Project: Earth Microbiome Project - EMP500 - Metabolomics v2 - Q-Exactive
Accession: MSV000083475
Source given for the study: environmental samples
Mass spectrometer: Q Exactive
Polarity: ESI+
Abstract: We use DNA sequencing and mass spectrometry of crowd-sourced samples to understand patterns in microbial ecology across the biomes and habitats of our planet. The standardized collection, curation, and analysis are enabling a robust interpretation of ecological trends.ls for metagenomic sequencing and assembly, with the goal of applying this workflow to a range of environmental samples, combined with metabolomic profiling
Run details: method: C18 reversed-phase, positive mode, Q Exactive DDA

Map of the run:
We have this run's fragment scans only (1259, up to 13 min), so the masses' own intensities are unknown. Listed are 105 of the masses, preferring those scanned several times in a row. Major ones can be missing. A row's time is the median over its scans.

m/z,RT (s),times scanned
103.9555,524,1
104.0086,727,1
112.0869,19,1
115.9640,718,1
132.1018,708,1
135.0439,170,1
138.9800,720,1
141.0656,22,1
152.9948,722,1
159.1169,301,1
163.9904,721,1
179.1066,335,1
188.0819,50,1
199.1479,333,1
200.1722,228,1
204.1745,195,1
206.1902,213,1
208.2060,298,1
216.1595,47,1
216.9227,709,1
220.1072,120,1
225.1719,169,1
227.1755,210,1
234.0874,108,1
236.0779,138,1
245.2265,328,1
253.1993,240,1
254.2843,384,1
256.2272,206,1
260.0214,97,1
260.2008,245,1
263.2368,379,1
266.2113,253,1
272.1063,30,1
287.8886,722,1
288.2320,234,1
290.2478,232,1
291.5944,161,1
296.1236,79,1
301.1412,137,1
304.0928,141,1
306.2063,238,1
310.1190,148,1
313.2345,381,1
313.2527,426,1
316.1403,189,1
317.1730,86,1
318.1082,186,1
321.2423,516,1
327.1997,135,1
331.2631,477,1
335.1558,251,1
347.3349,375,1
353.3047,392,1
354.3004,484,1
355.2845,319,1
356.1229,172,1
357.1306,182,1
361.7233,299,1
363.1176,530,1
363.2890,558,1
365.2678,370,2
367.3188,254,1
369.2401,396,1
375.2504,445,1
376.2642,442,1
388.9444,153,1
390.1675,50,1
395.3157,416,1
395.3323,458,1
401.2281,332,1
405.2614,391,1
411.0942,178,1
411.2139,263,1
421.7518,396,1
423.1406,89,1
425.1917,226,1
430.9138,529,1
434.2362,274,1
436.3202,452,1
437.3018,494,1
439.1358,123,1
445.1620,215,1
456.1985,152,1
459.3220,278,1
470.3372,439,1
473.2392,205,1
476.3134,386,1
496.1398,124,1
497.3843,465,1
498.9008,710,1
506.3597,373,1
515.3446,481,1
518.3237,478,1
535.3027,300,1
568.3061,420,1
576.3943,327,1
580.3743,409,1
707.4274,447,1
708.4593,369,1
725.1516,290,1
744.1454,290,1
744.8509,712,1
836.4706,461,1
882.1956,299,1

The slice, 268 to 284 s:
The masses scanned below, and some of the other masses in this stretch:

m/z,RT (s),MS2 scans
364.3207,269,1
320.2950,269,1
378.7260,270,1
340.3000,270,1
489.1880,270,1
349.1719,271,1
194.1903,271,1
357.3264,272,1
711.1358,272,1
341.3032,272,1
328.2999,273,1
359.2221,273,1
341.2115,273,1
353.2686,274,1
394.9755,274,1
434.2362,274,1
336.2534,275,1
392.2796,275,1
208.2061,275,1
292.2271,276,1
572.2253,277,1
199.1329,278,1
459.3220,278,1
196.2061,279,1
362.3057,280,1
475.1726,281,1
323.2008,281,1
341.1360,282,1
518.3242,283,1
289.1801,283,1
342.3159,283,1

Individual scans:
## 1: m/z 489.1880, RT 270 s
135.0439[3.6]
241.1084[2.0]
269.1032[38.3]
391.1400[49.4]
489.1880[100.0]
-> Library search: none. Formula: undetermined.

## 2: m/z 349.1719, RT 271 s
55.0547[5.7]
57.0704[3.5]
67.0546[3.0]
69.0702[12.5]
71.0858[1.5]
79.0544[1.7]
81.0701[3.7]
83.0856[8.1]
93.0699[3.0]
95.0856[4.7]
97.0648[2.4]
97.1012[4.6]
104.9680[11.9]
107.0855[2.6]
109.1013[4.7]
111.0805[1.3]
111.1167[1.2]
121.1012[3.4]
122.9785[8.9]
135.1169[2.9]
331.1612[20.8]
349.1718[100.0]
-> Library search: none. Formula: undetermined. Neutral losses: H2O to 331.1612. Small ions: 135.1169 C10H15+, 121.1012 C9H13+, 111.1167 C8H15+, 111.0805 C7H11O+, 109.1013 C8H13+, 107.0855 C8H11+, 97.1012 C7H13+, 97.0648 C6H9O+, 95.0856 C7H11+, 93.0699 C7H9+, 83.0856 C6H11+, 81.0701 C6H9+, 79.0544 C6H7+, 71.0858 C5H11+, 69.0702 C5H9+, 67.0546 C5H7+.

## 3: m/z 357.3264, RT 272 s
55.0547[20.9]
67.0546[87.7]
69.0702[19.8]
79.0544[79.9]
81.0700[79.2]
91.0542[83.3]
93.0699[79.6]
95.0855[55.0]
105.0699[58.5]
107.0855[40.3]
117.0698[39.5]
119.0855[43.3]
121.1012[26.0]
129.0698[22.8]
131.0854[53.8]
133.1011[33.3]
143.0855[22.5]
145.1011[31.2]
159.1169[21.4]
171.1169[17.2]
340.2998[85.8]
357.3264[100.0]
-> C24H41N2+; most likely C24H40N2 as [M+H]+. No structure assigned. (p = 0.98).
Fragment ions: 55.0547 C4H7+ | 67.0546 C5H7+ | 69.0702 C5H9+ | 79.0544 C6H7+ | 81.0700 C6H9+ | 91.0542 C7H7+ | 93.0699 C7H9+ | 95.0855 C7H11+ | 105.0699 C8H9+ | 107.0855 C8H11+ | 117.0698 C9H9+ | 119.0855 C9H11+ | 121.1012 C9H13+ | 129.0698 C10H9+ | 131.0854 C10H11+ | 133.1011 C10H13+ | 143.0855 C11H11+ | 145.1011 C11H13+ | 159.1169 C12H15+ (C12H26N2 lost) | 171.1169 C13H15+ (C11H26N2 lost) | 340.2998 C24H38N+ (NH3 lost) | 357.3264 precursor

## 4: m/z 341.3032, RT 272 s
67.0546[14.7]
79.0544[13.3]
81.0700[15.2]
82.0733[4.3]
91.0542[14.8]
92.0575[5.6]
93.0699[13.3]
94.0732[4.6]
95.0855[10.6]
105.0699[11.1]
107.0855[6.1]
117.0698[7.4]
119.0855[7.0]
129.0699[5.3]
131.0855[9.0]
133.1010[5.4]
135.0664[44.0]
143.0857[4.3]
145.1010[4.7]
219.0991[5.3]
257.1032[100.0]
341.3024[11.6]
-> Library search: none. Formula: undetermined. Small ions: 135.0664 C6H7N4+, 133.1010 C10H13+, 131.0855 C10H11+, 129.0699 C10H9+, 119.0855 C9H11+, 117.0698 C9H9+, 107.0855 C8H11+, 105.0699 C8H9+, 95.0855 C7H11+, 93.0699 C7H9+, 91.0542 C7H7+, 81.0700 C6H9+, 79.0544 C6H7+, 67.0546 C5H7+.

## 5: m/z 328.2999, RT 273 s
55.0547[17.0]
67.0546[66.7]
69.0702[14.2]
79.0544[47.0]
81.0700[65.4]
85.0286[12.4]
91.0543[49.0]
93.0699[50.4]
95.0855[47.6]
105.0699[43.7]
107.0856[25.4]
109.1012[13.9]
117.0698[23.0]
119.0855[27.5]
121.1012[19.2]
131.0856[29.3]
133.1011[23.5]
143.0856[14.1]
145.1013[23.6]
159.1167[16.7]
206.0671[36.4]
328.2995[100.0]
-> Tentative composition C23H38N+. (p = 0.70).
Fragment ions: 55.0547 C4H7+ | 67.0546 C5H7+ | 69.0702 C5H9+ | 79.0544 C6H7+ | 81.0700 C6H9+ | 91.0543 C7H7+ | 93.0699 C7H9+ | 95.0855 C7H11+ | 105.0699 C8H9+ | 107.0856 C8H11+ | 109.1012 C8H13+ | 117.0698 C9H9+ | 119.0855 C9H11+ | 121.1012 C9H13+ | 131.0856 C10H11+ (C13H27N lost) | 133.1011 C10H13+ (C13H25N lost) | 143.0856 C11H11+ (C12H27N lost) | 145.1013 C11H13+ (C12H25N lost) | 159.1167 C12H15+ (C11H23N lost) | 328.2995 precursor
Structure candidates for C23H37N [M+H]+, most likely first: CCC=CCC=CCC=CCC=CCC=CCC=CCCCCN (in silico) 18% | something else 82%

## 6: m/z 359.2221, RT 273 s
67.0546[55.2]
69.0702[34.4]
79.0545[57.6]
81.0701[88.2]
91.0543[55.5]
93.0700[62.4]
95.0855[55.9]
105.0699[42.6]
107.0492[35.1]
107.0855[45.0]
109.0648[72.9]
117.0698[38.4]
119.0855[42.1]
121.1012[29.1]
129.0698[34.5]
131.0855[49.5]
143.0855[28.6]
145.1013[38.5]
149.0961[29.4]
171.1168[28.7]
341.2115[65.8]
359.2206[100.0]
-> C22H31O4+; most likely C22H30O4 as [M+H]+. No structure assigned. (p = 0.90).
Fragment ions: 67.0546 C5H7+ | 69.0702 C5H9+ | 79.0545 C6H7+ | 81.0701 C6H9+ | 91.0543 C7H7+ | 93.0700 C7H9+ | 95.0855 C7H11+ | 105.0699 C8H9+ | 107.0492 C7H7O+ | 107.0855 C8H11+ | 109.0648 C7H9O+ | 117.0698 C9H9+ | 119.0855 C9H11+ | 121.1012 C9H13+ | 129.0698 C10H9+ | 131.0855 C10H11+ | 143.0855 C11H11+ | 145.1013 C11H13+ | 149.0961 C10H13O+ | 171.1168 C13H15+ (C9H16O4 lost) | 341.2115 C22H29O3+ (H2O lost) | 359.2206 precursor
Structure candidates for C22H30O4 [M+H]+, most likely first: Canrenoic acid, CC12CCC(=O)C=C1C=CC1C2CCC2(C)C1CCC2(O)CCC(=O)O 19% | something else 81%

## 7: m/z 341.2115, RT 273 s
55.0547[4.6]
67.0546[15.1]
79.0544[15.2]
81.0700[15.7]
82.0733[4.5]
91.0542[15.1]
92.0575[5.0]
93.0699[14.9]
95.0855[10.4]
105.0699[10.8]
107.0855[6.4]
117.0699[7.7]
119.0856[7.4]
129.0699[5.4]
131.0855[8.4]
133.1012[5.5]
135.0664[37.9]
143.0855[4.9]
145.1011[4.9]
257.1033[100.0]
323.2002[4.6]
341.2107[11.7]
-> Appears at about the same time as scan 6, and together they fit one molecule, C22H30O4, as [M+H]+ there and [M+H-H2O]+ here. The ion is then C22H29O3+.

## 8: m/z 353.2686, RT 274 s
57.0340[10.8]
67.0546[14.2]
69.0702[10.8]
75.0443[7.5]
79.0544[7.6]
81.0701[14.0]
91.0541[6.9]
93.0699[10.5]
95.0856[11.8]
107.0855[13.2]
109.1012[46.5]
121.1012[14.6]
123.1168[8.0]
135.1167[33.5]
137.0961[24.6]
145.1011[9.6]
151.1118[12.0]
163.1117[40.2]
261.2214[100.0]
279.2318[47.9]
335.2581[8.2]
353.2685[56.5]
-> C21H36O4, [M+H]+: MG 18:3 or an isomer (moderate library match). Class: monoacylglycerol.
Fragment ions: 79.0544 C6H7+ | 81.0701 C6H9+ | 91.0541 C7H7+ | 93.0699 C7H9+ | 95.0856 C7H11+ | 107.0855 C8H11+ | 109.1012 C8H13+ | 121.1012 C9H13+ | 123.1168 C9H15+ | 135.1167 C10H15+ | 137.0961 C9H13O+ | 145.1011 C11H13+ | 261.2214 C18H29O+ (C3H8O3 lost) | 279.2318 C18H31O2+ (C3H6O2 lost) | 335.2581 C21H35O3+ (H2O lost) | 353.2685 precursor

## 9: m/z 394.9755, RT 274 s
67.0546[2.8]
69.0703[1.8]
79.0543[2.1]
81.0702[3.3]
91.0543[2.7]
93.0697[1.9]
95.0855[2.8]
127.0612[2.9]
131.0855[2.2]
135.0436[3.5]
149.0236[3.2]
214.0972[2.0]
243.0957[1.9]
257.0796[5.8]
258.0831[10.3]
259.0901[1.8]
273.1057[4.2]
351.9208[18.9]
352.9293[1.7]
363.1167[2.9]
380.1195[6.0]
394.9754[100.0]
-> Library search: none. Formula: undetermined. Small ions: 131.0855 C10H11+, 95.0855 C7H11+, 93.0697 C7H9+, 91.0543 C7H7+, 81.0702 C6H9+, 79.0543 C6H7+, 69.0703 C5H9+, 67.0546 C5H7+.

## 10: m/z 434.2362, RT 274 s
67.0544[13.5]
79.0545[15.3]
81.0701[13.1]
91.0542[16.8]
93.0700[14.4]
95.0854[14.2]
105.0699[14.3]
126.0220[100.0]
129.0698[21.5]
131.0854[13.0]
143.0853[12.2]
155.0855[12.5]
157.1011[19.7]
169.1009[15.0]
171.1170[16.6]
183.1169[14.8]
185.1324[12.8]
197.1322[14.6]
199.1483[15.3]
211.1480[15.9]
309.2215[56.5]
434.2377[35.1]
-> A weak lead: FA 22:6;O amide of taurine, C24H37NO5S, [M+H-H2O]+. (p = 0.77).
Fragment ions: 67.0544 C5H7+ | 79.0545 C6H7+ | 81.0701 C6H9+ | 91.0542 C7H7+ | 93.0700 C7H9+ | 95.0854 C7H11+ | 105.0699 C8H9+ | 126.0220 C2H8NO3S+ | 129.0698 C10H9+ | 131.0854 C10H11+ | 143.0853 C11H11+ | 155.0855 C12H11+ | 157.1011 C12H13+ | 169.1009 C13H13+ | 171.1170 C13H15+ | 183.1169 C14H15+ | 185.1324 C14H17+ | 197.1322 C15H17+ | 199.1483 C15H19+ | 211.1480 C16H19+ | 309.2215 C22H29O+ (C2H7NO3S lost) | 434.2377 precursor

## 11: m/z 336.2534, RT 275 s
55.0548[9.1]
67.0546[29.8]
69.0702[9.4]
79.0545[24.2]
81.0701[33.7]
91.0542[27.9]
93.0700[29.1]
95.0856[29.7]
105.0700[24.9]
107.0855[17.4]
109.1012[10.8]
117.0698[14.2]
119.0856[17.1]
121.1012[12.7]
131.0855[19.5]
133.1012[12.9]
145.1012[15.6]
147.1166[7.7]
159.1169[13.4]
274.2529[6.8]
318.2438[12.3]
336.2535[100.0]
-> Ion formula C20H34NO3+; adduct and structure open. (p = 1.00).
Fragment ions: 55.0548 C4H7+ | 67.0546 C5H7+ | 69.0702 C5H9+ | 79.0545 C6H7+ | 81.0701 C6H9+ | 91.0542 C7H7+ | 93.0700 C7H9+ | 95.0856 C7H11+ | 105.0700 C8H9+ | 107.0855 C8H11+ | 109.1012 C8H13+ | 117.0698 C9H9+ | 119.0856 C9H11+ | 121.1012 C9H13+ | 131.0855 C10H11+ | 133.1012 C10H13+ | 145.1012 C11H13+ (C9H21NO3 lost) | 147.1166 C11H15+ (C9H19NO3 lost) | 159.1169 C12H15+ (C8H19NO3 lost) | 274.2529 C19H32N+ (CH2O3 lost) | 336.2535 precursor

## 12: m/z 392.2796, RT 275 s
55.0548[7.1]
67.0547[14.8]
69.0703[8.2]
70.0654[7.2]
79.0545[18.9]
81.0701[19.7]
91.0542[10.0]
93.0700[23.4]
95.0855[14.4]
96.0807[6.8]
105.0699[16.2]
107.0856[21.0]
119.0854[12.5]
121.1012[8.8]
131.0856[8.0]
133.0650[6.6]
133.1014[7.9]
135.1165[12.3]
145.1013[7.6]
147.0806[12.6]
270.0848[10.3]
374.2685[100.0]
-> Ion formula C23H38NO4+; adduct and structure open. (p = 0.99).
Fragment ions: 55.0548 C4H7+ | 67.0547 C5H7+ | 69.0703 C5H9+ | 70.0654 C4H8N+ | 79.0545 C6H7+ | 81.0701 C6H9+ | 91.0542 C7H7+ | 93.0700 C7H9+ | 95.0855 C7H11+ | 96.0807 C6H10N+ | 105.0699 C8H9+ | 107.0856 C8H11+ | 119.0854 C9H11+ | 121.1012 C9H13+ | 131.0856 C10H11+ | 133.0650 C9H9O+ | 133.1014 C10H13+ | 135.1165 C10H15+ | 145.1013 C11H13+ | 147.0806 C10H11O+ | 374.2685 C23H36NO3+ (H2O lost)

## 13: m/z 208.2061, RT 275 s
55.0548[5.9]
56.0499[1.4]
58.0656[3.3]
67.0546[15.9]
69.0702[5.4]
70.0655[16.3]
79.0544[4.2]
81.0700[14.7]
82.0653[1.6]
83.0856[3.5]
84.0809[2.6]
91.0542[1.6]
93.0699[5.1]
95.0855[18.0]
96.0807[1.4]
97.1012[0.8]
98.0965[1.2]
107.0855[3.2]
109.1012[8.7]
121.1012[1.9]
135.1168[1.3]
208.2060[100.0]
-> C14H26N+; most likely C14H25N as [M+H]+. No structure assigned. (p = 0.71).
Fragment ions: 55.0548 C4H7+ (C10H19N lost) | 56.0499 C3H6N+ (C11H20 lost) | 58.0656 C3H8N+ (C11H18 lost) | 67.0546 C5H7+ (C9H19N lost) | 69.0702 C5H9+ (C9H17N lost) | 70.0655 C4H8N+ (C10H18 lost) | 79.0544 C6H7+ (C8H19N lost) | 81.0700 C6H9+ (C8H17N lost) | 82.0653 C5H8N+ (C9H18 lost) | 83.0856 C6H11+ (C8H15N lost) | 84.0809 C5H10N+ (C9H16 lost) | 91.0542 C7H7+ | 93.0699 C7H9+ (C7H17N lost) | 95.0855 C7H11+ (C7H15N lost) | 96.0807 C6H10N+ (C8H16 lost) | 97.1012 C7H13+ (C7H13N lost) | 98.0965 C6H12N+ (C8H14 lost) | 107.0855 C8H11+ (C6H15N lost) | 109.1012 C8H13+ (C6H13N lost) | 121.1012 C9H13+ (C5H13N lost) | 135.1168 C10H15+ (C4H11N lost) | 208.2060 precursor

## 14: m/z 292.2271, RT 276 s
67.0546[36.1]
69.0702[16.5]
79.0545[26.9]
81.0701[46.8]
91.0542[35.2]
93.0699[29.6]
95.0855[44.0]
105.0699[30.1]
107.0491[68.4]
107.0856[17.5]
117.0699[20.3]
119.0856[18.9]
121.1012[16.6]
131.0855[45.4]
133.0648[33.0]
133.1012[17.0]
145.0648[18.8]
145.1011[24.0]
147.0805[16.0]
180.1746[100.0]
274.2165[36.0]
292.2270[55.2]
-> Ion formula C18H30NO2+; adduct and structure open. (p = 0.99).
Fragment ions: 67.0546 C5H7+ | 69.0702 C5H9+ | 79.0545 C6H7+ | 81.0701 C6H9+ | 91.0542 C7H7+ | 93.0699 C7H9+ (C11H21NO2 lost) | 95.0855 C7H11+ (C11H19NO2 lost) | 105.0699 C8H9+ (C10H21NO2 lost) | 107.0491 C7H7O+ (C11H23NO lost) | 107.0856 C8H11+ (C10H19NO2 lost) | 117.0699 C9H9+ (C9H21NO2 lost) | 119.0856 C9H11+ (C9H19NO2 lost) | 121.1012 C9H13+ (C9H17NO2 lost) | 131.0855 C10H11+ (C8H19NO2 lost) | 133.0648 C9H9O+ (C9H21NO lost) | 133.1012 C10H13+ (C8H17NO2 lost) | 145.0648 C10H9O+ | 145.1011 C11H13+ (C7H17NO2 lost) | 147.0805 C10H11O+ (C8H19NO lost) | 180.1746 C12H22N+ (C6H8O2 lost) | 274.2165 C18H28NO+ (H2O lost) | 292.2270 precursor

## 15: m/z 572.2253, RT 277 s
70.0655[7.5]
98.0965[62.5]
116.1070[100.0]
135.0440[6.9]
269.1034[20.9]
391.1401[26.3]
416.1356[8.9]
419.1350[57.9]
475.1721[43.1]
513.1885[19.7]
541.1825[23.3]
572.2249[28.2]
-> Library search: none. Formula: undetermined. Neutral losses: CH5N to 541.1825. Small ions: 116.1070 C6H14NO+, 98.0965 C6H12N+, 70.0655 C4H8N+.

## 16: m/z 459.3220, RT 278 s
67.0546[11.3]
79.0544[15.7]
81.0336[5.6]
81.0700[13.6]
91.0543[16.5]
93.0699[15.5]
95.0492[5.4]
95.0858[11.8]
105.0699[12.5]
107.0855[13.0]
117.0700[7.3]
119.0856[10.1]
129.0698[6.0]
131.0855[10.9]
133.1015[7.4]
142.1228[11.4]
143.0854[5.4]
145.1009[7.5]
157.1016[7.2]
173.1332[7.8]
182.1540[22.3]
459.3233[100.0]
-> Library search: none. Ranked ion formulas (unconfirmed): C27H43N2O4+ 0.84. The first would be C27H42N2O4 as [M+H]+. Under C27H43N2O4+: assigned product ions: 182.1540 C11H20NO+, 173.1332 C13H17+, 157.1016 C12H13+, 145.1009 C11H13+, 143.0854 C11H11+, 142.1228 C8H16NO+, 133.1015 C10H13+, 131.0855 C10H11+, 129.0698 C10H9+, 119.0856 C9H11+, 117.0700 C9H9+, 107.0855 C8H11+, 105.0699 C8H9+, 95.0858 C7H11+, 95.0492 C6H7O+, 93.0699 C7H9+, 91.0543 C7H7+, 81.0700 C6H9+, 81.0336 C5H5O+, 79.0544 C6H7+, 67.0546 C5H7+.

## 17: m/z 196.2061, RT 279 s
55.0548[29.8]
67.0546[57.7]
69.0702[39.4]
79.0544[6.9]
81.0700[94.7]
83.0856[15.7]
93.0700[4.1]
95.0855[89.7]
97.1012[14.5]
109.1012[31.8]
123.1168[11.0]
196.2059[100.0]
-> Ion formula C13H26N+; adduct and structure open. (p = 1.00).
Fragment ions: 55.0548 C4H7+ (C9H19N lost) | 67.0546 C5H7+ (C8H19N lost) | 69.0702 C5H9+ (C8H17N lost) | 79.0544 C6H7+ | 81.0700 C6H9+ (C7H17N lost) | 83.0856 C6H11+ (C7H15N lost) | 93.0700 C7H9+ | 95.0855 C7H11+ (C6H15N lost) | 97.1012 C7H13+ (C6H13N lost) | 109.1012 C8H13+ (C5H13N lost) | 123.1168 C9H15+ (C4H11N lost) | 196.2059 precursor

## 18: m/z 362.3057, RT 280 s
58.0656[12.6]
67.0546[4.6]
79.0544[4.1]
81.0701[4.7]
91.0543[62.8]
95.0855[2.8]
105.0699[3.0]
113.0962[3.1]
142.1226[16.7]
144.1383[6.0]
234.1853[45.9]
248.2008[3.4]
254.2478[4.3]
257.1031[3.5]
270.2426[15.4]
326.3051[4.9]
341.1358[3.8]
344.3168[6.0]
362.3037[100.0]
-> Ion formula C23H40NO2+; adduct and structure open. (p = 0.99). Likely class: Benzene and substituted derivatives.
Fragment ions: 58.0656 C3H8N+ | 67.0546 C5H7+ | 79.0544 C6H7+ | 81.0701 C6H9+ | 91.0543 C7H7+ | 95.0855 C7H11+ | 105.0699 C8H9+ | 113.0962 C7H13O+ | 142.1226 C8H16NO+ | 144.1383 C8H18NO+ | 234.1853 C15H24NO+ (C8H16O lost) | 248.2008 C16H26NO+ (C7H14O lost) | 254.2478 C16H32NO+ (C7H8O lost) | 270.2426 C16H32NO2+ (C7H8 lost) | 362.3037 precursor

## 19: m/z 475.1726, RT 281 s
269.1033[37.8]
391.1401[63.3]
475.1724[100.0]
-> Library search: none. Formula: undetermined.

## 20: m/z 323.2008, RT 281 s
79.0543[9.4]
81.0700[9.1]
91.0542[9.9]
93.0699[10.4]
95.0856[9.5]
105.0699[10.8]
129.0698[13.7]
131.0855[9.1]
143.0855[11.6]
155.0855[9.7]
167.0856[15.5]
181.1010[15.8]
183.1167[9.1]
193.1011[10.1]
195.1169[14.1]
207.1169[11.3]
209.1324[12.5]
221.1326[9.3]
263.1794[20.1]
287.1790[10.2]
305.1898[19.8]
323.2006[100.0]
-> Ion formula C22H27O2+; adduct and structure open. (p = 1.00).
Fragment ions: 79.0543 C6H7+ | 81.0700 C6H9+ | 91.0542 C7H7+ | 93.0699 C7H9+ | 95.0856 C7H11+ | 105.0699 C8H9+ | 129.0698 C10H9+ (C12H18O2 lost) | 131.0855 C10H11+ (C12H16O2 lost) | 143.0855 C11H11+ (C11H16O2 lost) | 155.0855 C12H11+ (C10H16O2 lost) | 167.0856 C13H11+ (C9H16O2 lost) | 181.1010 C14H13+ (C8H14O2 lost) | 183.1167 C14H15+ (C8H12O2 lost) | 193.1011 C15H13+ (C7H14O2 lost) | 195.1169 C15H15+ (C7H12O2 lost) | 207.1169 C16H15+ (C6H12O2 lost) | 209.1324 C16H17+ (C6H10O2 lost) | 221.1326 C17H17+ (C5H10O2 lost) | 263.1794 C20H23+ (C2H4O2 lost) | 287.1790 C22H23+ (2 H2O lost) | 305.1898 C22H25O+ (H2O lost) | 323.2006 precursor

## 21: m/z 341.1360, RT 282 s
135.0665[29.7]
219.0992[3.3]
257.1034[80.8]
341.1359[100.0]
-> C16H17N6O3+; most likely C16H16N6O3 as [M+H]+. No structure assigned. (p = 0.74).
Fragment ions: 135.0665 C6H7N4+ | 219.0992 C9H11N6O+ (C7H6O2 lost) | 257.1034 C13H13N4O2+ (C3H4N2O lost) | 341.1359 precursor
Structure candidates for C16H16N6O3 [M+H]+, most likely first: clathridimine, CN1C(=N)NC(=Nc2nc(Cc3ccc4c(c3)OCO4)cn2C)C1=O 14% | Cc1noc(CNc2ncc(Cc3ccc4c(c3)OCO4)c(N)n2)n1 (in silico) 5% | something else 81%

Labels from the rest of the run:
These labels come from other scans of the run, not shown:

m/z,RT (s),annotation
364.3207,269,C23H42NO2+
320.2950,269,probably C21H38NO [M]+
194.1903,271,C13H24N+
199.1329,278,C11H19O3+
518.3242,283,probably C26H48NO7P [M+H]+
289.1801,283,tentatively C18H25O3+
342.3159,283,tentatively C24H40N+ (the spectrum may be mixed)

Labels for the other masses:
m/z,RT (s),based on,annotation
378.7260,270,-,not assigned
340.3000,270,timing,probably [M+H-NH3]+ of the molecule that gives 357.3264 (C24H40N2)
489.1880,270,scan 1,not assigned
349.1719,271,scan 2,not assigned
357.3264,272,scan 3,probably C24H40N2 [M+H]+
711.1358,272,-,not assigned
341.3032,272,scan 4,not assigned
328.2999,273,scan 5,tentatively C23H38N+
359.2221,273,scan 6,probably C22H30O4 [M+H]+
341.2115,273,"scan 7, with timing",probably [M+H-H2O]+ of the molecule that gives 359.2221 (C22H30O4)
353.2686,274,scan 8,"tentatively MG 18:3 or an isomer, C21H36O4 [M+H]+"
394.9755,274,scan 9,not assigned
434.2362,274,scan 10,"tentatively FA 22:6;O amide of taurine, C24H37NO5S [M+H-H2O]+"
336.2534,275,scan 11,C20H34NO3+
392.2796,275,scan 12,C23H38NO4+
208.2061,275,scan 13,probably C14H25N [M+H]+
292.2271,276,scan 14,C18H30NO2+
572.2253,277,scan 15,not assigned
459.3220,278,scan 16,not assigned
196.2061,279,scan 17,C13H26N+
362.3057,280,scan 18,C23H40NO2+
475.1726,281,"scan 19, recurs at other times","not assigned (perhaps background, or a peak's tail)"
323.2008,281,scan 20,C22H27O2+
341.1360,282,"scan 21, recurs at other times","probably C16H16N6O3 [M+H]+ (perhaps background, or a peak's tail)"

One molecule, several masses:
- At 272 s, 2 masses probably come from one molecule, C24H40N2: 357.3264 [M+H]+ and 340.3000 [M+H-NH3]+.
- At 273 s, 2 masses probably come from one molecule, C22H30O4: 359.2221 [M+H]+ and 341.2115 [M+H-H2O]+.